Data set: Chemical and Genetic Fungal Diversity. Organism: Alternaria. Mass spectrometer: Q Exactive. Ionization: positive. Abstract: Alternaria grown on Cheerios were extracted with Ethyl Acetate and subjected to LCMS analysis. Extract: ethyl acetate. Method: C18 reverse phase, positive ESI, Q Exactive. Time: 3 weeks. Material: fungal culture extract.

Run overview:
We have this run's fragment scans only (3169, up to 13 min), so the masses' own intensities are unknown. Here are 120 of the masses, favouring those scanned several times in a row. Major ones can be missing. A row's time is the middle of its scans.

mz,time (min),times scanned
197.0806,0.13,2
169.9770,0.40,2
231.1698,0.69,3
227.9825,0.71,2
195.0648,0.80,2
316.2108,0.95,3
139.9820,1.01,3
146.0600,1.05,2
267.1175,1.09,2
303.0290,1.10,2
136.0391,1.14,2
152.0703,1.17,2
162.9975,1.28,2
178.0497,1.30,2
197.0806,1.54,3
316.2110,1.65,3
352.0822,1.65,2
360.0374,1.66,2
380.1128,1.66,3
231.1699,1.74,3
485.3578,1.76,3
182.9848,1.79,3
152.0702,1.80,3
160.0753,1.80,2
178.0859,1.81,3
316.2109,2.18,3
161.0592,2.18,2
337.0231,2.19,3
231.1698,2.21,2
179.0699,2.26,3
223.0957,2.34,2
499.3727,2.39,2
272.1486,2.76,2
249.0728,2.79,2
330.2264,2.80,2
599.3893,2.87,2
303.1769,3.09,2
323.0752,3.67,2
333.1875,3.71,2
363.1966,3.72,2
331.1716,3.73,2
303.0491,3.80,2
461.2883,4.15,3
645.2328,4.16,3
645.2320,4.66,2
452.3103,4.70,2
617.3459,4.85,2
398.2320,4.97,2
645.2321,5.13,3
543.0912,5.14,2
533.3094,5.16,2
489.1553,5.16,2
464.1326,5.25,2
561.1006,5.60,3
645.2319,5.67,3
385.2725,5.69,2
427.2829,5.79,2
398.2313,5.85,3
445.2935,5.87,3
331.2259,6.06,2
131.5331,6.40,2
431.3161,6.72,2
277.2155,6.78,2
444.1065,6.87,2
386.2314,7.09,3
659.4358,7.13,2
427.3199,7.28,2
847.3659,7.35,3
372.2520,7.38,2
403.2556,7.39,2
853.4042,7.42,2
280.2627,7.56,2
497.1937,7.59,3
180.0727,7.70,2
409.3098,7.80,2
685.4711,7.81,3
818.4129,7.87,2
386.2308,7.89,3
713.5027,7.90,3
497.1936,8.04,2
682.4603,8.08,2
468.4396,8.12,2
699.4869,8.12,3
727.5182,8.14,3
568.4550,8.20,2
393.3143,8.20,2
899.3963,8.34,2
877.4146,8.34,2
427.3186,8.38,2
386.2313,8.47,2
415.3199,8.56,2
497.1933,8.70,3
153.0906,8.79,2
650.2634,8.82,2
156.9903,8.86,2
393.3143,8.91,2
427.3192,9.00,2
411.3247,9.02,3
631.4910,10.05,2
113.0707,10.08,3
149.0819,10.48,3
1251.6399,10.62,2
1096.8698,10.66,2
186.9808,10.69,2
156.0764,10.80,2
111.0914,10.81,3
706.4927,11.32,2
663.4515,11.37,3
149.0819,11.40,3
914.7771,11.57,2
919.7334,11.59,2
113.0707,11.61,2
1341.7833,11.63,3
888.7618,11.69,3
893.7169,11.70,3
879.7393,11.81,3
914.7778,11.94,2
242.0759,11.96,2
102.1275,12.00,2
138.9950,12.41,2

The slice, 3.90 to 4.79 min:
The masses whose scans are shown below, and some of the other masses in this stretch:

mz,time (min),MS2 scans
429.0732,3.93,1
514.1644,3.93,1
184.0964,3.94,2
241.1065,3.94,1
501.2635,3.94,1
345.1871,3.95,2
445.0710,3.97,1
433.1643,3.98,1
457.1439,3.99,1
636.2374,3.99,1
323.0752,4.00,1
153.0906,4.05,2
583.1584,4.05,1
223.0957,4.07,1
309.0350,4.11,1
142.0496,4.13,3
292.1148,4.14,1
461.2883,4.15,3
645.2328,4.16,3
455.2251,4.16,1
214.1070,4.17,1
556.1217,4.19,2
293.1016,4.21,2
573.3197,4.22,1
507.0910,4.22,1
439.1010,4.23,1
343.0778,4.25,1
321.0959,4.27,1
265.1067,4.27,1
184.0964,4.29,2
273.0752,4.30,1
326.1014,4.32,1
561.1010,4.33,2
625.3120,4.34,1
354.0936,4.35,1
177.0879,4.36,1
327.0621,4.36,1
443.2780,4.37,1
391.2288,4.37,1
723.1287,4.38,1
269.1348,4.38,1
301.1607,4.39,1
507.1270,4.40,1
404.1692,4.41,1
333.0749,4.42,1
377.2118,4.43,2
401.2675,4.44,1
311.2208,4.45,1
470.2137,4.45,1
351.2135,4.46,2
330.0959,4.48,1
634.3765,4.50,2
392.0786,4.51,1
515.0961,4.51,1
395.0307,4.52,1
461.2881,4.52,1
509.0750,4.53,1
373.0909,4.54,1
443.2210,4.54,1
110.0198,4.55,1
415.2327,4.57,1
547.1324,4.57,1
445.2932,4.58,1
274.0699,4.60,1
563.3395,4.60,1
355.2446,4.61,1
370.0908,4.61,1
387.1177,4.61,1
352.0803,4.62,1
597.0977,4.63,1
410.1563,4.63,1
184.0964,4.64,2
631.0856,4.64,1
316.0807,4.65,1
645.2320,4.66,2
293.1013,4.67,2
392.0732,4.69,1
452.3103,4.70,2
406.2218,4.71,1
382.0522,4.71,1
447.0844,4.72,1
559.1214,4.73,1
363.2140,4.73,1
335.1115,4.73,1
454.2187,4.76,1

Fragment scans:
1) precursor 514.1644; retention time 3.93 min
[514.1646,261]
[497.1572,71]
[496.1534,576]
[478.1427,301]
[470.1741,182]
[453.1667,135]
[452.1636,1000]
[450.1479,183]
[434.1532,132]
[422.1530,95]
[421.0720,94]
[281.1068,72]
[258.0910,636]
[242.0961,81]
C23H22F2N7O5+ fits the precursor's mass; [M+H]+ of C23H21F2N7O5. Structure not assigned.
Annotated peaks:
421.0720: C21H11F2N4O4+
422.1530: C21H18F2N7O+ (loss of C2H4O4)
434.1532: C22H18F2N7O+ (loss of CH4O4)
450.1479: C22H18F2N7O2+ (loss of CH2O2 + H2O)
452.1636: C22H20F2N7O2+ (loss of CH2O3)
470.1741: C22H22F2N7O3+ (loss of CO2)
478.1427: C23H18F2N7O3+ (loss of 2 H2O)
496.1534: C23H20F2N7O4+ (loss of H2O)
514.1646: precursor

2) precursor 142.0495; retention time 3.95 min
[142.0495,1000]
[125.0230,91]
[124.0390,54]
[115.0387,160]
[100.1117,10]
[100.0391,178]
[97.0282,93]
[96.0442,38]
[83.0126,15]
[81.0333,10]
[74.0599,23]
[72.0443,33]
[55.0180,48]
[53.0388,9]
C6H8NO3+; most likely C6H7NO3 as [M+H]+. No structure assigned.
Ranked candidates for C6H7NO3 [M+H]+:
azepane-2,4,5-trione, O=C1CC(=O)C(=O)CCN1, p=6%
4-acetyl-3-hydroxy-1,2-dihydropyrrol-5-one, CC(=O)C1=C(O)CNC1=O, p=4%
4-hydroxy-6-oxo-2,3-dihydro-1H-pyridine-5-carbaldehyde, O=CC1=C(O)CCNC1=O, p=3%
3-acetyl-4-hydroxy-1,2-dihydropyrrol-5-one, CC(=O)C1=C(O)C(=O)NC1, p=3%
none of these, p=84%
Annotated peaks:
53.0388: C4H5+ (loss of C2H3NO3)
55.0180: C3H3O+ (loss of C3H5NO2)
72.0443: C3H6NO+ (loss of C3H2O2)
81.0333: C5H5O+ (loss of CH3NO2)
83.0126: C4H3O2+ (loss of C2H5NO)
96.0442: C5H6NO+ (loss of CH2O2)
97.0282: C5H5O2+ (loss of CH3NO)
100.0391: C4H6NO2+ (loss of C2H2O)
115.0387: C5H7O3+ (loss of HCN)
124.0390: C6H6NO2+ (loss of H2O)
125.0230: C6H5O3+ (loss of NH3)
142.0495: precursor

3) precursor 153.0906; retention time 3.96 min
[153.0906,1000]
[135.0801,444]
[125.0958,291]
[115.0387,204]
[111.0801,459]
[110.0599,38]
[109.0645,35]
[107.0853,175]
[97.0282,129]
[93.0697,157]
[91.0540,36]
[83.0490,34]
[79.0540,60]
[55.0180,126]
Ion formula C9H13O2+; adduct and structure open.
Annotated peaks:
55.0180: C3H3O+ (loss of C6H10O)
79.0540: C6H7+ (loss of C3H6O2)
83.0490: C5H7O+ (loss of C4H6O)
91.0540: C7H7+ (loss of C2H6O2)
93.0697: C7H9+ (loss of C2H4O2)
97.0282: C5H5O2+ (loss of C4H8)
107.0853: C8H11+ (loss of CH2O2)
109.0645: C7H9O+ (loss of C2H4O)
111.0801: C7H11O+ (loss of C2H2O)
125.0958: C8H13O+ (loss of CO)
135.0801: C9H11O+ (loss of H2O)
153.0906: precursor

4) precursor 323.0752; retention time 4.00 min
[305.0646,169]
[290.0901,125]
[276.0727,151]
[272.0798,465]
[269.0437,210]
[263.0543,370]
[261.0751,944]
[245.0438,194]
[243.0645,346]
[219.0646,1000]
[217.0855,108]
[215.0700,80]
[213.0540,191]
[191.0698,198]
C15H15O8+; most likely C15H14O8 as [M+H]+. No structure assigned.
Ranked candidates for C15H14O8 [M+H]+:
COc1cc(O)c(C(=O)O)c(C2=CC(=O)OC2(C)CC(=O)O)c1, p=32%
COc1cc(O)c2c(c1)C1(CC(=O)O)OC(=O)CC1(C)OC2=O, p=8%
COc1cc(O)c2c(c1)C(=CC(=O)O)C(C)(CC(=O)O)OC2=O, p=6%
none of these, p=54%
Annotated peaks:
191.0698: C11H11O3+
213.0540: C13H9O3+
215.0700: C13H11O3+
217.0855: C13H13O3+
219.0646: C12H11O4+
243.0645: C14H11O4+ (loss of CH4O4)
245.0438: C13H9O5+ (loss of C2H6O3)
261.0751: C14H13O5+ (loss of CH2O3)
263.0543: C13H11O6+ (loss of C2H4O2)
269.0437: C15H9O5+ (loss of 3 H2O)
305.0646: C15H13O7+ (loss of H2O)

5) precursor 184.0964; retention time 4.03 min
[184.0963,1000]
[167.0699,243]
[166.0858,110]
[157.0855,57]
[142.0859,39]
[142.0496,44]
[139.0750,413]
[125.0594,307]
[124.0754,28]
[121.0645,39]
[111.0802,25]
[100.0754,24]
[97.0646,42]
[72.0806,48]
C9H14NO3+; most likely C9H13NO3 as [M+H]+. No structure assigned.
Ranked candidates for C9H13NO3 [M+H]+:
3-Aipta, CC(=O)C1=C(O)C(C(C)C)NC1=O, p=15%
none of these, p=85%
Annotated peaks:
72.0806: C4H10N+
97.0646: C6H9O+ (loss of C3H5NO2)
100.0754: C5H10NO+ (loss of C4H4O2)
111.0802: C7H11O+ (loss of C2H3NO2)
121.0645: C8H9O+ (loss of CH5NO2)
124.0754: C7H10NO+ (loss of C2H4O2)
125.0594: C7H9O2+ (loss of C2H5NO)
139.0750: C8H11O2+ (loss of CH3NO)
142.0496: C6H8NO3+ (loss of C3H6)
142.0859: C7H12NO2+ (loss of C2H2O)
157.0855: C8H13O3+ (loss of HCN)
166.0858: C9H12NO2+ (loss of H2O)
167.0699: C9H11O3+ (loss of NH3)
184.0963: precursor

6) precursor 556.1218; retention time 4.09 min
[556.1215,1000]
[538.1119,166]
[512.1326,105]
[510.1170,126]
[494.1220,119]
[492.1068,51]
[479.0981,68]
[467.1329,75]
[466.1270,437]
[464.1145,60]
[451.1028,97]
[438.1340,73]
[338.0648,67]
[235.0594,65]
C30H22NO10+; most likely C30H21NO10 as [M+H]+. No structure assigned.
Annotated peaks:
235.0594: C12H11O5+
338.0648: C18H12NO6+
438.1340: C27H20NO5+
451.1028: C24H19O9+
466.1270: C28H20NO6+ (loss of C2H2O4)
479.0981: C28H17NO7+•
492.1068: C29H18NO7+ (loss of CH2O2 + H2O)
494.1220: C29H20NO7+ (loss of CH2O3)
510.1170: C29H20NO8+ (loss of CH2O2)
512.1326: C29H22NO8+ (loss of CO2)
538.1119: C30H20NO9+ (loss of H2O)
556.1215: precursor

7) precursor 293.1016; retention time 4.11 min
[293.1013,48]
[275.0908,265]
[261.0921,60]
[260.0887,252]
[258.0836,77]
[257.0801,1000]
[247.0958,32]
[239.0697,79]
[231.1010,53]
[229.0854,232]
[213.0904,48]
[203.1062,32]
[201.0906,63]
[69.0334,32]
[M+H]+ of C15H16O6. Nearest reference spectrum Altenuene, COc1cc(O)c2c(c1)C1=CC(O)C(O)CC1(C)OC2=O; the fit is partial, so an isomer is as likely. (Benzopyrans).
Annotated peaks:
201.0906: C13H13O2+ (loss of C2H4O4)
203.1062: C13H15O2+ (loss of C2H2O4)
213.0904: C14H13O2+ (loss of CH4O4)
229.0854: C14H13O3+ (loss of CH2O2 + H2O)
231.1010: C14H15O3+ (loss of CH2O3)
239.0697: C15H11O3+ (loss of 3 H2O)
247.0958: C14H15O4+ (loss of CH2O2)
257.0801: C15H13O4+ (loss of 2 H2O)
275.0908: C15H15O5+ (loss of H2O)
293.1013: precursor

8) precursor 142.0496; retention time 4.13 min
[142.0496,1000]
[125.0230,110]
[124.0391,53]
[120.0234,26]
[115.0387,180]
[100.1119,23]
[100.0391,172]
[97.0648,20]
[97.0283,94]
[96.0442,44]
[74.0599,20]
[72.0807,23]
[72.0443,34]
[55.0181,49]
Ion formula C6H8NO3+; adduct and structure open.
Annotated peaks:
55.0181: C3H3O+ (loss of C3H5NO2)
72.0443: C3H6NO+ (loss of C3H2O2)
96.0442: C5H6NO+ (loss of CH2O2)
97.0283: C5H5O2+ (loss of CH3NO)
100.0391: C4H6NO2+ (loss of C2H2O)
115.0387: C5H7O3+ (loss of HCN)
124.0391: C6H6NO2+ (loss of H2O)
125.0230: C6H5O3+ (loss of NH3)
142.0496: precursor

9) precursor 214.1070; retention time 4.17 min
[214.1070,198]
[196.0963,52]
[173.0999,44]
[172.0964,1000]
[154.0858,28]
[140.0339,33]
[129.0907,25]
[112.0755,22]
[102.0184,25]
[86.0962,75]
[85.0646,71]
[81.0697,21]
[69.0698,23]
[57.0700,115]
Ion formula C10H16NO4+; adduct and structure open.
Annotated peaks:
57.0700: C4H9+
85.0646: C5H9O+
86.0962: C5H12N+
172.0964: C8H14NO3+ (loss of C2H2O)
196.0963: C10H14NO3+ (loss of H2O)
214.1070: precursor

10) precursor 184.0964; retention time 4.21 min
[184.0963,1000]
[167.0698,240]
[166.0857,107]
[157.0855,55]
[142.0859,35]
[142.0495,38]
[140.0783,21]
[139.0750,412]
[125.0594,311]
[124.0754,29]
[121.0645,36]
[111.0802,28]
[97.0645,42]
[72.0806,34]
C9H14NO3+; most likely C9H13NO3 as [M+H]+. No structure assigned.
Ranked candidates for C9H13NO3 [M+H]+:
3-Aipta, CC(=O)C1=C(O)C(C(C)C)NC1=O, p=15%
none of these, p=85%
Annotated peaks:
72.0806: C4H10N+
97.0645: C6H9O+ (loss of C3H5NO2)
111.0802: C7H11O+ (loss of C2H3NO2)
121.0645: C8H9O+ (loss of CH5NO2)
124.0754: C7H10NO+ (loss of C2H4O2)
125.0594: C7H9O2+ (loss of C2H5NO)
139.0750: C8H11O2+ (loss of CH3NO)
142.0495: C6H8NO3+ (loss of C3H6)
142.0859: C7H12NO2+ (loss of C2H2O)
157.0855: C8H13O3+ (loss of HCN)
166.0857: C9H12NO2+ (loss of H2O)
167.0698: C9H11O3+ (loss of NH3)
184.0963: precursor

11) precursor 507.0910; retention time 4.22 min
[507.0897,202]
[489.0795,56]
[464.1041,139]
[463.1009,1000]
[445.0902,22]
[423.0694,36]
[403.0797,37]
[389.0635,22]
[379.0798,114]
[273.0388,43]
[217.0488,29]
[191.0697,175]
Best ion formula, uncertain: C26H19O11+.
Annotated peaks:
191.0697: C11H11O3+
273.0388: C14H9O6+
379.0798: C21H15O7+
463.1009: C25H19O9+ (loss of CO2)
489.0795: C26H17O10+ (loss of H2O)
507.0897: precursor

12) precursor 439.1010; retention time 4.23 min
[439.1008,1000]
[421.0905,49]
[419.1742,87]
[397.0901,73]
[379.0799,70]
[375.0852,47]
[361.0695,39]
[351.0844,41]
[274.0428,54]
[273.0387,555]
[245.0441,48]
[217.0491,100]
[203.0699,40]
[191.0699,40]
Ion formula C23H19O9+; adduct and structure open.
Annotated peaks:
191.0699: C11H11O3+
203.0699: C12H11O3+
217.0491: C12H9O4+
245.0441: C13H9O5+
273.0387: C14H9O6+
351.0844: C20H15O6+ (loss of C3H4O3)
361.0695: C21H13O6+ (loss of C2H6O3)
375.0852: C22H15O6+ (loss of CH2O2 + H2O)
379.0799: C21H15O7+ (loss of C2H4O2)
397.0901: C21H17O8+ (loss of C2H2O)
421.0905: C23H17O8+ (loss of H2O)
439.1008: precursor

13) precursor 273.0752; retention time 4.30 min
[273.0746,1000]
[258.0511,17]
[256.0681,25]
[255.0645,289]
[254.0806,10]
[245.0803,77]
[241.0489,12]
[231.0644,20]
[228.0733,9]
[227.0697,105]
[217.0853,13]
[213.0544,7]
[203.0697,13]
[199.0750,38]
C15H13O5+; most likely C15H12O5 as [M+H]+. No structure assigned.
Ranked candidates for C15H12O5 [M+H]+:
Toralactone, COc1cc(O)c2c(O)c3c(=O)oc(C)cc3cc2c1, p=9%
CC1=Cc2cc3c(c(O)c2C(C)O1)C(=O)C=C(O)C3=O, p=4%
alternariol monomethyl ether, COc1cc(O)c2c(=O)oc3cc(O)cc(C)c3c2c1, p=3%
none of these, p=84%
Annotated peaks:
199.0750: C13H11O2+ (loss of C2H2O3)
203.0697: C12H11O3+ (loss of C3H2O2)
217.0853: C13H13O3+ (loss of C2O2)
227.0697: C14H11O3+ (loss of CH2O2)
231.0644: C13H11O4+ (loss of C2H2O)
245.0803: C14H13O4+ (loss of CO)
255.0645: C15H11O4+ (loss of H2O)
273.0746: precursor

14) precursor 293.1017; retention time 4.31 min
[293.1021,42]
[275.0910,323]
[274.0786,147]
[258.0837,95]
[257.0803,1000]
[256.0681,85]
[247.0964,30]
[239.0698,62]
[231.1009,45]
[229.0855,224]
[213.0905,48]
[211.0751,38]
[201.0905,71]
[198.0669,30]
Tentative: Altenuene (C15H16O6, [M+H]+), OC1CC2(C)OC(=O)c3c(O)cc(OC)cc3C2=CC1O, or a close isomer. Class: Organoheterocyclic compounds / Benzopyrans.
Annotated peaks:
201.0905: C13H13O2+ (loss of C2H4O4)
211.0751: C14H11O2+
213.0905: C14H13O2+ (loss of CH4O4)
229.0855: C14H13O3+ (loss of CH2O2 + H2O)
231.1009: C14H15O3+ (loss of CH2O3)
239.0698: C15H11O3+ (loss of 3 H2O)
257.0803: C15H13O4+ (loss of 2 H2O)
275.0910: C15H15O5+ (loss of H2O)
293.1021: precursor

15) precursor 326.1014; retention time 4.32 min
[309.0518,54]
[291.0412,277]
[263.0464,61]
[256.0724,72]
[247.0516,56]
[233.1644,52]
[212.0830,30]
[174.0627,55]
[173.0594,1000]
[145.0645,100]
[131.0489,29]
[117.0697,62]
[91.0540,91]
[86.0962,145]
Ion formula C18H16NO5+; adduct and structure open. Likely class: Benzene and substituted derivatives.
Annotated peaks:
91.0540: C7H7+
117.0697: C9H9+
145.0645: C10H9O+
173.0594: C11H9O2+

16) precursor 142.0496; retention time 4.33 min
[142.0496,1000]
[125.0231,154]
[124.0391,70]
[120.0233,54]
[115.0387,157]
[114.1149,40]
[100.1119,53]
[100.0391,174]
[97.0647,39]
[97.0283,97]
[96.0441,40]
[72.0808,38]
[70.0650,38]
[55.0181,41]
Ion formula C6H8NO3+; adduct and structure open.
Annotated peaks:
55.0181: C3H3O+ (loss of C3H5NO2)
70.0650: C4H8N+ (loss of C2O3)
96.0441: C5H6NO+ (loss of CH2O2)
97.0283: C5H5O2+ (loss of CH3NO)
100.0391: C4H6NO2+ (loss of C2H2O)
115.0387: C5H7O3+ (loss of HCN)
124.0391: C6H6NO2+ (loss of H2O)
125.0231: C6H5O3+ (loss of NH3)
142.0496: precursor

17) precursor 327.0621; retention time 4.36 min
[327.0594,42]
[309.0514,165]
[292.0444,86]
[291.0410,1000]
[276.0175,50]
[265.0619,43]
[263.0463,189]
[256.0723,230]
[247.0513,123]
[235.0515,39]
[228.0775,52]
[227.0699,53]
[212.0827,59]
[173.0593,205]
C15H16ClO6+; most likely C15H15ClO6 as [M+H]+. No structure assigned.
Annotated peaks:
173.0593: C11H9O2+
227.0699: C14H11O3+
247.0513: C14H12ClO2+ (loss of CH4O4)
256.0723: C15H12O4+•
263.0463: C14H12ClO3+ (loss of CH2O2 + H2O)
265.0619: C14H14ClO3+ (loss of CH2O3)
291.0410: C15H12ClO4+ (loss of 2 H2O)
309.0514: C15H14ClO5+ (loss of H2O)
327.0594: precursor

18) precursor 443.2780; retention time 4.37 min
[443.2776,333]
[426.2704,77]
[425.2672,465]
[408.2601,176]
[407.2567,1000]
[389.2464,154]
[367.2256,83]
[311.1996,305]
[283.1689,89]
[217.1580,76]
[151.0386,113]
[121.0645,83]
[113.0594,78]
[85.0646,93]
Ion formula C27H39O5+; adduct and structure open.
Annotated peaks:
85.0646: C5H9O+
113.0594: C6H9O2+
121.0645: C8H9O+
151.0386: C8H7O3+
217.1580: C15H21O+
283.1689: C19H23O2+
311.1996: C21H27O2+
367.2256: C24H31O3+ (loss of C3H8O2)
389.2464: C27H33O2+ (loss of 3 H2O)
407.2567: C27H35O3+ (loss of 2 H2O)
425.2672: C27H37O4+ (loss of H2O)
443.2776: precursor

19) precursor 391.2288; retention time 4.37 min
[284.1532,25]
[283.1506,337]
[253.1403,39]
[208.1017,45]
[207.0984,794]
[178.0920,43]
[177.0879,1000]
[M+H]+ of Hexa(methoxymethyl)melamine (C15H30N6O6); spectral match. COCN(COC)c1nc(N(COC)COC)nc(N(COC)COC)n1. Compound class: Organonitrogen compounds.
Annotated peaks:
177.0879: C7H9N6+
207.0984: C8H11N6O+

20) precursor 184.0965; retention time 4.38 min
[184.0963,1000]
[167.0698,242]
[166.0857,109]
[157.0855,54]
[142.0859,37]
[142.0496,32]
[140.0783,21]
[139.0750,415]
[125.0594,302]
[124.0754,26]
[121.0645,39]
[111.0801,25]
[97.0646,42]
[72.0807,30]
C9H14NO3+; most likely C9H13NO3 as [M+H]+. No structure assigned.
Ranked candidates for C9H13NO3 [M+H]+:
3-Aipta, CC(=O)C1=C(O)C(C(C)C)NC1=O, p=15%
none of these, p=85%
Annotated peaks:
72.0807: C4H10N+
97.0646: C6H9O+ (loss of C3H5NO2)
111.0801: C7H11O+ (loss of C2H3NO2)
121.0645: C8H9O+ (loss of CH5NO2)
124.0754: C7H10NO+ (loss of C2H4O2)
125.0594: C7H9O2+ (loss of C2H5NO)
139.0750: C8H11O2+ (loss of CH3NO)
142.0496: C6H8NO3+ (loss of C3H6)
142.0859: C7H12NO2+ (loss of C2H2O)
157.0855: C8H13O3+ (loss of HCN)
166.0857: C9H12NO2+ (loss of H2O)
167.0698: C9H11O3+ (loss of NH3)
184.0963: precursor

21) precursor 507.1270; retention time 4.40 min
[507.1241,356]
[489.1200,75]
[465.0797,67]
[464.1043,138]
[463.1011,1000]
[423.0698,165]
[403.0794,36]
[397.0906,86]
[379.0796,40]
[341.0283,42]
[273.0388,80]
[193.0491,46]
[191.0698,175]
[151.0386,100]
Best ion formula, uncertain: C27H23O10+.
Annotated peaks:
151.0386: C8H7O3+
191.0698: C11H11O3+
193.0491: C10H9O4+
273.0388: C14H9O6+
341.0283: C17H9O8+
379.0796: C21H15O7+
397.0906: C21H17O8+
423.0698: C22H15O9+ (loss of C5H8O)
463.1011: C25H19O9+ (loss of C2H4O)
465.0797: C24H17O10+ (loss of C3H6)
507.1241: precursor

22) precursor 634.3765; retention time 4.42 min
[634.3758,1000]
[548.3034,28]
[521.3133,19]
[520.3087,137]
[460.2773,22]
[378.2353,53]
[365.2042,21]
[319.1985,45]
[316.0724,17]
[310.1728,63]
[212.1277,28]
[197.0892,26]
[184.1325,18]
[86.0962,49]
C30H53N5NaO8+; most likely C30H53N5O8 as [M+Na]+. No structure assigned. Likely class: Peptidomimetics.
Annotated peaks:
86.0962: C5H12N+
184.1325: C10H18NO2+
197.0892: C7H14N2NaO3+
212.1277: C11H18NO3+
310.1728: C13H25N3NaO4+
319.1985: C16H28N2NaO3+
365.2042: C17H30N2NaO5+
378.2353: C18H33N3NaO4+
460.2773: C23H39N3NaO5+
520.3087: C24H43N5NaO6+
548.3034: C25H43N5NaO7+ (loss of C5H10O)
634.3758: precursor

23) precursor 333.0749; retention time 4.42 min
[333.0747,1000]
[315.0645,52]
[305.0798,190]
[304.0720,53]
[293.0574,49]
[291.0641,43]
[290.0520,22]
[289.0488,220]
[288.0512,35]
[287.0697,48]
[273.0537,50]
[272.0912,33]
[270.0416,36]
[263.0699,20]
Ion formula C20H13O5+; adduct and structure open.
Ranked candidates for C20H12O5 [M+H]+:
O=C1CCC(O)=c2c1c(O)cc1c3ccc(O)c4c3-c(ccc4=O)c21, p=22%
1,4,9-trihydroxy-1,2-dihydroperylene-3,10-dione, O=c1ccc2c3c(c4ccc(O)c5c(=O)ccc2c45)C(O)CC(O)=c13, p=20%
Halenaquinone, CC12CCC(=O)c3coc(c31)C(=O)c1cc3c(cc12)C(=O)C=CC3=O, p=7%
none of these, p=51%
Annotated peaks:
263.0699: C17H11O3+ (loss of C3H2O2)
287.0697: C19H11O3+ (loss of CH2O2)
291.0641: C18H11O4+ (loss of C2H2O)
304.0720: C19H12O4+•
305.0798: C19H13O4+ (loss of CO)
315.0645: C20H11O4+ (loss of H2O)
333.0747: precursor

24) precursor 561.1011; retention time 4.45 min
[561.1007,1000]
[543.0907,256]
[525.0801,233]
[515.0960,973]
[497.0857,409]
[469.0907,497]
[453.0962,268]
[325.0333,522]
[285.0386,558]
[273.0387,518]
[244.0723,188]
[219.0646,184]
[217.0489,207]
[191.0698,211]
C29H21O12+; most likely C29H20O12 as [M+H]+. No structure assigned.
Ranked candidates for C29H20O12 [M+H]+:
Alternarlactone B, COc1cc(O)c2c(c1)C1=CC(=O)C3(O)Oc4c(O)cc5oc(=O)c6c(O)cc(OC)cc6c5c4C3C1(C)OC2=O, p=11%
Verrulactone E, COc1cc(O)c2c(c1)C1=CC(=O)C3(O)c4c(OC)cc(O)c5c(=O)oc6cc(O)c(O)c(c6c45)C3C1(C)OC2=O, p=5%
none of these, p=84%
Annotated peaks:
191.0698: C11H11O3+
217.0489: C12H9O4+
219.0646: C12H11O4+
244.0723: C14H12O4+•
273.0387: C14H9O6+
285.0386: C15H9O6+
325.0333: C17H9O7+
453.0962: C27H17O7+
469.0907: C27H17O8+ (loss of C2H4O4)
497.0857: C28H17O9+ (loss of CH2O2 + H2O)
515.0960: C28H19O10+ (loss of CH2O2)
525.0801: C29H17O10+ (loss of 2 H2O)
543.0907: C29H19O11+ (loss of H2O)
561.1007: precursor

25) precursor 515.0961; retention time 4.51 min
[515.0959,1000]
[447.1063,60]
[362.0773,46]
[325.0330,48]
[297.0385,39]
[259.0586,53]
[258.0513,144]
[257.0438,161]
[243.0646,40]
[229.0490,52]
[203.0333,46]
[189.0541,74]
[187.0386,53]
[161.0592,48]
Ion formula C28H19O10+; adduct and structure open.
Annotated peaks:
161.0592: C10H9O2+
187.0386: C11H7O3+
189.0541: C11H9O3+
203.0333: C11H7O4+
229.0490: C13H9O4+
243.0646: C14H11O4+
257.0438: C14H9O5+
258.0513: C14H10O5+•
259.0586: C14H11O5+
297.0385: C16H9O6+
325.0330: C17H9O7+
362.0773: C21H14O6+•
515.0959: precursor

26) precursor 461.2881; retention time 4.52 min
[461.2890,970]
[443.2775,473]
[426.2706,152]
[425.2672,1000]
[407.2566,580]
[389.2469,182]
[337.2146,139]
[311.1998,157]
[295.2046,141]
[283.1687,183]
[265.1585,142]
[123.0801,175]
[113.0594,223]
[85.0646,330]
Ion formula C27H41O6+; adduct and structure open. Likely class: Steroids and steroid derivatives.
Annotated peaks:
85.0646: C5H9O+
113.0594: C6H9O2+
123.0801: C8H11O+
283.1687: C19H23O2+
295.2046: C21H27O+
311.1998: C21H27O2+
389.2469: C27H33O2+
407.2566: C27H35O3+ (loss of 3 H2O)
425.2672: C27H37O4+ (loss of 2 H2O)
443.2775: C27H39O5+ (loss of H2O)
461.2890: precursor

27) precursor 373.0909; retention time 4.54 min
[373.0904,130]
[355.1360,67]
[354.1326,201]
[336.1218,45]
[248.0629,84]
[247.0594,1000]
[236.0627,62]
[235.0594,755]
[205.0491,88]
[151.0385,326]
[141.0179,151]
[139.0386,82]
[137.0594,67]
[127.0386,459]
C19H17O8+; most likely C19H16O8 as [M+H]+. No structure assigned.
Annotated peaks:
127.0386: C6H7O3+
137.0594: C8H9O2+
139.0386: C7H7O3+
141.0179: C6H5O4+
151.0385: C8H7O3+
205.0491: C11H9O4+
235.0594: C12H11O5+
247.0594: C13H11O5+
373.0904: precursor

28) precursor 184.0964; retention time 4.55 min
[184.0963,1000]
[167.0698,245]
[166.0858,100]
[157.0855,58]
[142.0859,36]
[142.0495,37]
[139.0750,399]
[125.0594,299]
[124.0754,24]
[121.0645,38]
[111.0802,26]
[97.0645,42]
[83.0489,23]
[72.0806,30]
C9H14NO3+; most likely C9H13NO3 as [M+H]+. No structure assigned.
Ranked candidates for C9H13NO3 [M+H]+:
3-Aipta, CC(=O)C1=C(O)C(C(C)C)NC1=O, p=15%
none of these, p=85%
Annotated peaks:
72.0806: C4H10N+
83.0489: C5H7O+
97.0645: C6H9O+ (loss of C3H5NO2)
111.0802: C7H11O+ (loss of C2H3NO2)
121.0645: C8H9O+ (loss of CH5NO2)
124.0754: C7H10NO+ (loss of C2H4O2)
125.0594: C7H9O2+ (loss of C2H5NO)
139.0750: C8H11O2+ (loss of CH3NO)
142.0495: C6H8NO3+ (loss of C3H6)
142.0859: C7H12NO2+ (loss of C2H2O)
157.0855: C8H13O3+ (loss of HCN)
166.0858: C9H12NO2+ (loss of H2O)
167.0698: C9H11O3+ (loss of NH3)
184.0963: precursor

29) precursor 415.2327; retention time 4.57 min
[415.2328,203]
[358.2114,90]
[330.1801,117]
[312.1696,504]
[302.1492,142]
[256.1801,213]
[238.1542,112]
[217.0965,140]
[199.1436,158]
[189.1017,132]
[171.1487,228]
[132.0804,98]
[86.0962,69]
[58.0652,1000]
Tentoxin, C22H30N4O4, [M+H]+, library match (level 2). SMILES CC(C)CC1NC(=O)C(C)N(C)C(=O)CNC(=O)C(=Cc2ccccc2)N(C)C1=O A positional isomer or stereoisomer could give the same spectrum. Compound class: Organic acids and derivatives / Carboxylic acids and derivatives.
Annotated peaks:
58.0652: C3H8N+
86.0962: C5H12N+
132.0804: C9H10N+
171.1487: C9H19N2O+
189.1017: C11H13N2O+
199.1436: C10H19N2O2+
217.0965: C12H13N2O2+
238.1542: C12H20N3O2+
256.1801: C16H22N3+
302.1492: C16H20N3O3+
312.1696: C18H22N3O2+
330.1801: C18H24N3O3+ (loss of C4H7NO)
358.2114: C20H28N3O3+ (loss of C2H3NO)
415.2328: precursor

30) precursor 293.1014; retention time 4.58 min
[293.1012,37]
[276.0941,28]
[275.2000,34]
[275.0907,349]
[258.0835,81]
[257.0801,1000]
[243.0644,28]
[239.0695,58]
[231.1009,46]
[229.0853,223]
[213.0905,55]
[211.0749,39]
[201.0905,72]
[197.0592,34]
C15H16O6, [M+H]+: Altenuene or an isomer (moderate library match). COc1cc(O)c2c(c1)C1=CC(O)C(O)CC1(C)OC2=O. (Benzopyrans).
Annotated peaks:
197.0592: C13H9O2+
201.0905: C13H13O2+ (loss of C2H4O4)
211.0749: C14H11O2+
213.0905: C14H13O2+ (loss of CH4O4)
229.0853: C14H13O3+ (loss of CH2O2 + H2O)
231.1009: C14H15O3+ (loss of CH2O3)
239.0695: C15H11O3+ (loss of 3 H2O)
257.0801: C15H13O4+ (loss of 2 H2O)
275.0907: C15H15O5+ (loss of H2O)
293.1012: precursor

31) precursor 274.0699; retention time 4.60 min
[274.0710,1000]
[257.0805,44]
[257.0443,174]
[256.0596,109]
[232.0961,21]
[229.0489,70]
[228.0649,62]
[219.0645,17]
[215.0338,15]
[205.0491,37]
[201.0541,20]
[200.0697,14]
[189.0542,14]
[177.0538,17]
Ion formula C14H12NO5+; adduct and structure open.
Annotated peaks:
177.0538: C10H9O3+ (loss of C4H3NO2)
189.0542: C11H9O3+ (loss of C3H3NO2)
200.0697: C12H10NO2+ (loss of C2H2O3)
201.0541: C12H9O3+ (loss of C2H3NO2)
205.0491: C11H9O4+ (loss of C3H3NO)
215.0338: C12H7O4+ (loss of C2H5NO)
219.0645: C12H11O4+ (loss of C2HNO)
228.0649: C13H10NO3+ (loss of CH2O2)
229.0489: C13H9O4+ (loss of CH3NO)
256.0596: C14H10NO4+ (loss of H2O)
257.0443: C14H9O5+ (loss of NH3)
274.0710: precursor

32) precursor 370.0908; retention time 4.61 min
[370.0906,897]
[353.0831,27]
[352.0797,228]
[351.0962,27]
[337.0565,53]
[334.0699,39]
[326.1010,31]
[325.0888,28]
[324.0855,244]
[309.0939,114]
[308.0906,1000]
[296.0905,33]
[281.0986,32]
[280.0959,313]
C19H16NO7+; most likely C19H15NO7 as [M+H]+. No structure assigned.
Annotated peaks:
280.0959: C17H14NO3+ (loss of C2H2O4)
308.0906: C18H14NO4+ (loss of CH2O3)
324.0855: C18H14NO5+ (loss of CH2O2)
352.0797: C19H14NO6+ (loss of H2O)
370.0906: precursor

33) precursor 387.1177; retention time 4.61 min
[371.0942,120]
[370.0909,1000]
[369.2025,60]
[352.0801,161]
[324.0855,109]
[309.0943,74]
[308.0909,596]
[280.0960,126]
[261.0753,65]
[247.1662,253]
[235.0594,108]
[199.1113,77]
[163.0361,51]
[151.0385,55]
Elutes with scan 32, and together they fit one molecule, C19H15NO7, as [M+H]+ there and [M+NH4]+ here. That would make the ion C19H19N2O7+.
Annotated peaks:
151.0385: C8H7O3+
199.1113: C14H15O+
235.0594: C12H11O5+
261.0753: C14H13O5+
280.0960: C17H14NO3+
308.0909: C18H14NO4+ (loss of CH5NO3)
324.0855: C18H14NO5+ (loss of CH5NO2)
352.0801: C19H14NO6+ (loss of H2O + NH3)
370.0909: C19H16NO7+ (loss of NH3)

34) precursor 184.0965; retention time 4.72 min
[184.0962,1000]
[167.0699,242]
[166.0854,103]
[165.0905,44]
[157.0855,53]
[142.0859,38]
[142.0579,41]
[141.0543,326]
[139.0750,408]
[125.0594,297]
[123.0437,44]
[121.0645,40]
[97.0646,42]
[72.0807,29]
C9H14NO3+; most likely C9H13NO3 as [M+H]+. No structure assigned.
Ranked candidates for C9H13NO3 [M+H]+:
3-Aipta, CC(=O)C1=C(O)C(C(C)C)NC1=O, p=19%
none of these, p=81%
Annotated peaks:
72.0807: C4H10N+
97.0646: C6H9O+ (loss of C3H5NO2)
121.0645: C8H9O+ (loss of CH5NO2)
123.0437: C7H7O2+ (loss of C2H7NO)
125.0594: C7H9O2+ (loss of C2H5NO)
139.0750: C8H11O2+ (loss of CH3NO)
141.0543: C7H9O3+ (loss of C2H5N)
142.0859: C7H12NO2+ (loss of C2H2O)
157.0855: C8H13O3+ (loss of HCN)
166.0854: C9H12NO2+ (loss of H2O)
167.0699: C9H11O3+ (loss of NH3)
184.0962: precursor

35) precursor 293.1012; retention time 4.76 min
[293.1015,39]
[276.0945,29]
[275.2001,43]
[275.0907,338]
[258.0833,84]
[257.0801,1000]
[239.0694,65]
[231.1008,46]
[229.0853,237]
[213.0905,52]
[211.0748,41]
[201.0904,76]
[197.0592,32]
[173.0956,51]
Tentative: Altenuene (C15H16O6, [M+H]+), C1=C2c3cc(OC)cc(O)c3C(=O)OC2(C)CC(O)C1O, or a close isomer. Compound class: Organoheterocyclic compounds / Benzopyrans.
Annotated peaks:
197.0592: C13H9O2+
201.0904: C13H13O2+ (loss of C2H4O4)
211.0748: C14H11O2+
213.0905: C14H13O2+ (loss of CH4O4)
229.0853: C14H13O3+ (loss of CH2O2 + H2O)
231.1008: C14H15O3+ (loss of CH2O3)
239.0694: C15H11O3+ (loss of 3 H2O)
257.0801: C15H13O4+ (loss of 2 H2O)
275.0907: C15H15O5+ (loss of H2O)
293.1015: precursor

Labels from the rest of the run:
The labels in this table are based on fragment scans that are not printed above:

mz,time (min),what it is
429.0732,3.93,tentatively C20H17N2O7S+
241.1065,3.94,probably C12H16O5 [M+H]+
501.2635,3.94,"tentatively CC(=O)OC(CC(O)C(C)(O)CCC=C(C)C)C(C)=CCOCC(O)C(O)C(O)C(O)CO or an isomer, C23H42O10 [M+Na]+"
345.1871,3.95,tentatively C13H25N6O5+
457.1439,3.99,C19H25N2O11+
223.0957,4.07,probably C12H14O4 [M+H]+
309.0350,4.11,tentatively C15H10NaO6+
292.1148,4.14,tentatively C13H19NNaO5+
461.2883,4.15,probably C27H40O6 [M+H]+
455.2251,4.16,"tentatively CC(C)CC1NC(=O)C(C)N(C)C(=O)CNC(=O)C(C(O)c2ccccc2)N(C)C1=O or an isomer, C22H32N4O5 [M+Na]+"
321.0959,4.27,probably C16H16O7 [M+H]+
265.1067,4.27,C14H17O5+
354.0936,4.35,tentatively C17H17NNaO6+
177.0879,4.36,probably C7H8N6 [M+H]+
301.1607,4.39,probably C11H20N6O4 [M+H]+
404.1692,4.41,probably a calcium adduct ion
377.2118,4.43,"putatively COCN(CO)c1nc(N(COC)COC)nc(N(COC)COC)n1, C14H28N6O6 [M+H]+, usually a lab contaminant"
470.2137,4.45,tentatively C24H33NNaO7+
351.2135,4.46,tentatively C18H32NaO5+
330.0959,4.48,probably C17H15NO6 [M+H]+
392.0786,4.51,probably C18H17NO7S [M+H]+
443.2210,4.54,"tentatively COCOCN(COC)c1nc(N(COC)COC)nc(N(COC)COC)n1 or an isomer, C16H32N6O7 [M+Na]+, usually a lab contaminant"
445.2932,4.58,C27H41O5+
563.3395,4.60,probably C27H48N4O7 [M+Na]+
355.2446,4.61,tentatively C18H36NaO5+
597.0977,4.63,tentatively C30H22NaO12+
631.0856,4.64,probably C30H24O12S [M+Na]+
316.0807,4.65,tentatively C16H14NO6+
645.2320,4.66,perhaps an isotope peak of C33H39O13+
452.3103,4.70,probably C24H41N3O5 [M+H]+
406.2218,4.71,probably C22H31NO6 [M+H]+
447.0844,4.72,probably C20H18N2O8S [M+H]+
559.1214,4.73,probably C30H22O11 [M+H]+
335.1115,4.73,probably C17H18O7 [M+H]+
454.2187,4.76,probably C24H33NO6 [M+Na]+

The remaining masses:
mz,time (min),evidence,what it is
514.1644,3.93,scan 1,probably C23H21F2N7O5 [M+H]+
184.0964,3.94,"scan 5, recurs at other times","probably C9H13NO3 [M+H]+ (perhaps background, or a peak's tail)"
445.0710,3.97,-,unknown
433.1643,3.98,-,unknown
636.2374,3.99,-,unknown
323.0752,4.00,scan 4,probably C15H14O8 [M+H]+
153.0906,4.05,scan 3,C9H13O2+
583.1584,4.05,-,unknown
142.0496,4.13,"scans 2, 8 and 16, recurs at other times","probably C6H7NO3 [M+H]+ (perhaps background, or a peak's tail)"
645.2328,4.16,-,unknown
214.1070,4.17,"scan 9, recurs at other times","C10H16NO4+ (perhaps background, or a peak's tail)"
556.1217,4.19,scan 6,probably C30H21NO10 [M+H]+
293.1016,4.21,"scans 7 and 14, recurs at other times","tentatively Altenuene or an isomer, C15H16O6 [M+H]+ (perhaps background, or a peak's tail)"
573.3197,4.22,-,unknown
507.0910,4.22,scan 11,tentatively C26H19O11+
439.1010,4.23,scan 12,C23H19O9+
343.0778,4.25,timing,probably [M+Na]+ of the molecule that gives 321.0959 (C16H16O7)
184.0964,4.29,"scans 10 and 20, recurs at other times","probably C9H13NO3 [M+H]+ (perhaps background, or a peak's tail)"
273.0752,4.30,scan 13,probably C15H12O5 [M+H]+
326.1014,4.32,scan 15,C18H16NO5+
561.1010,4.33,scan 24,probably C29H20O12 [M+H]+
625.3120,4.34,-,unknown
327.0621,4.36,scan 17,probably C15H15ClO6 [M+H]+
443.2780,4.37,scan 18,C27H39O5+
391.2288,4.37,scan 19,"putatively Hexa(methoxymethyl)melamine, C15H30N6O6 [M+H]+, usually a lab contaminant"
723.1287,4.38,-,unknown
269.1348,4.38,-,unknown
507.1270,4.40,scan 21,tentatively C27H23O10+
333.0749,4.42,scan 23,C20H13O5+
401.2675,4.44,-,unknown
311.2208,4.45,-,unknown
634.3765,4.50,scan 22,probably C30H53N5O8 [M+Na]+
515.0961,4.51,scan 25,C28H19O10+
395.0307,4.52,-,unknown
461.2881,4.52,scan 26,C27H41O6+
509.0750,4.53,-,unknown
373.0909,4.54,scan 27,probably C19H16O8 [M+H]+
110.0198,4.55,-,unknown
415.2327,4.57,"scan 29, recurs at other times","putatively Tentoxin or an isomer, C22H30N4O4 [M+H]+ (perhaps background, or a peak's tail)"
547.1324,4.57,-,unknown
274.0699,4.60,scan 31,C14H12NO5+
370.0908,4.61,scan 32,probably C19H15NO7 [M+H]+
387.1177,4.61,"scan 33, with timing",probably [M+NH4]+ of the molecule that gives 370.0908 (C19H15NO7)
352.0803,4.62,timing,probably [M+H-H2O]+ of the molecule that gives 370.0908 (C19H15NO7)
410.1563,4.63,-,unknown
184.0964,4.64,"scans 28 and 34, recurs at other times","probably C9H13NO3 [M+H]+ (perhaps background, or a peak's tail)"
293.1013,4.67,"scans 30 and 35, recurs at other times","tentatively Altenuene or an isomer, C15H16O6 [M+H]+ (perhaps background, or a peak's tail)"
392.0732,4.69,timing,probably [M+Na]+ of the molecule that gives 370.0908 (C19H15NO7)
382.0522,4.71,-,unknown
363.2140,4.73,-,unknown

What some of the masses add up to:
- At 4.27 min, 2 masses probably come from one molecule, C16H16O7: 321.0959 [M+H]+ and 343.0778 [M+Na]+.
- At 4.61 min, 4 masses probably come from one molecule, C19H15NO7: 370.0908 [M+H]+, 392.0732 [M+Na]+, 387.1177 [M+NH4]+ and 352.0803 [M+H-H2O]+.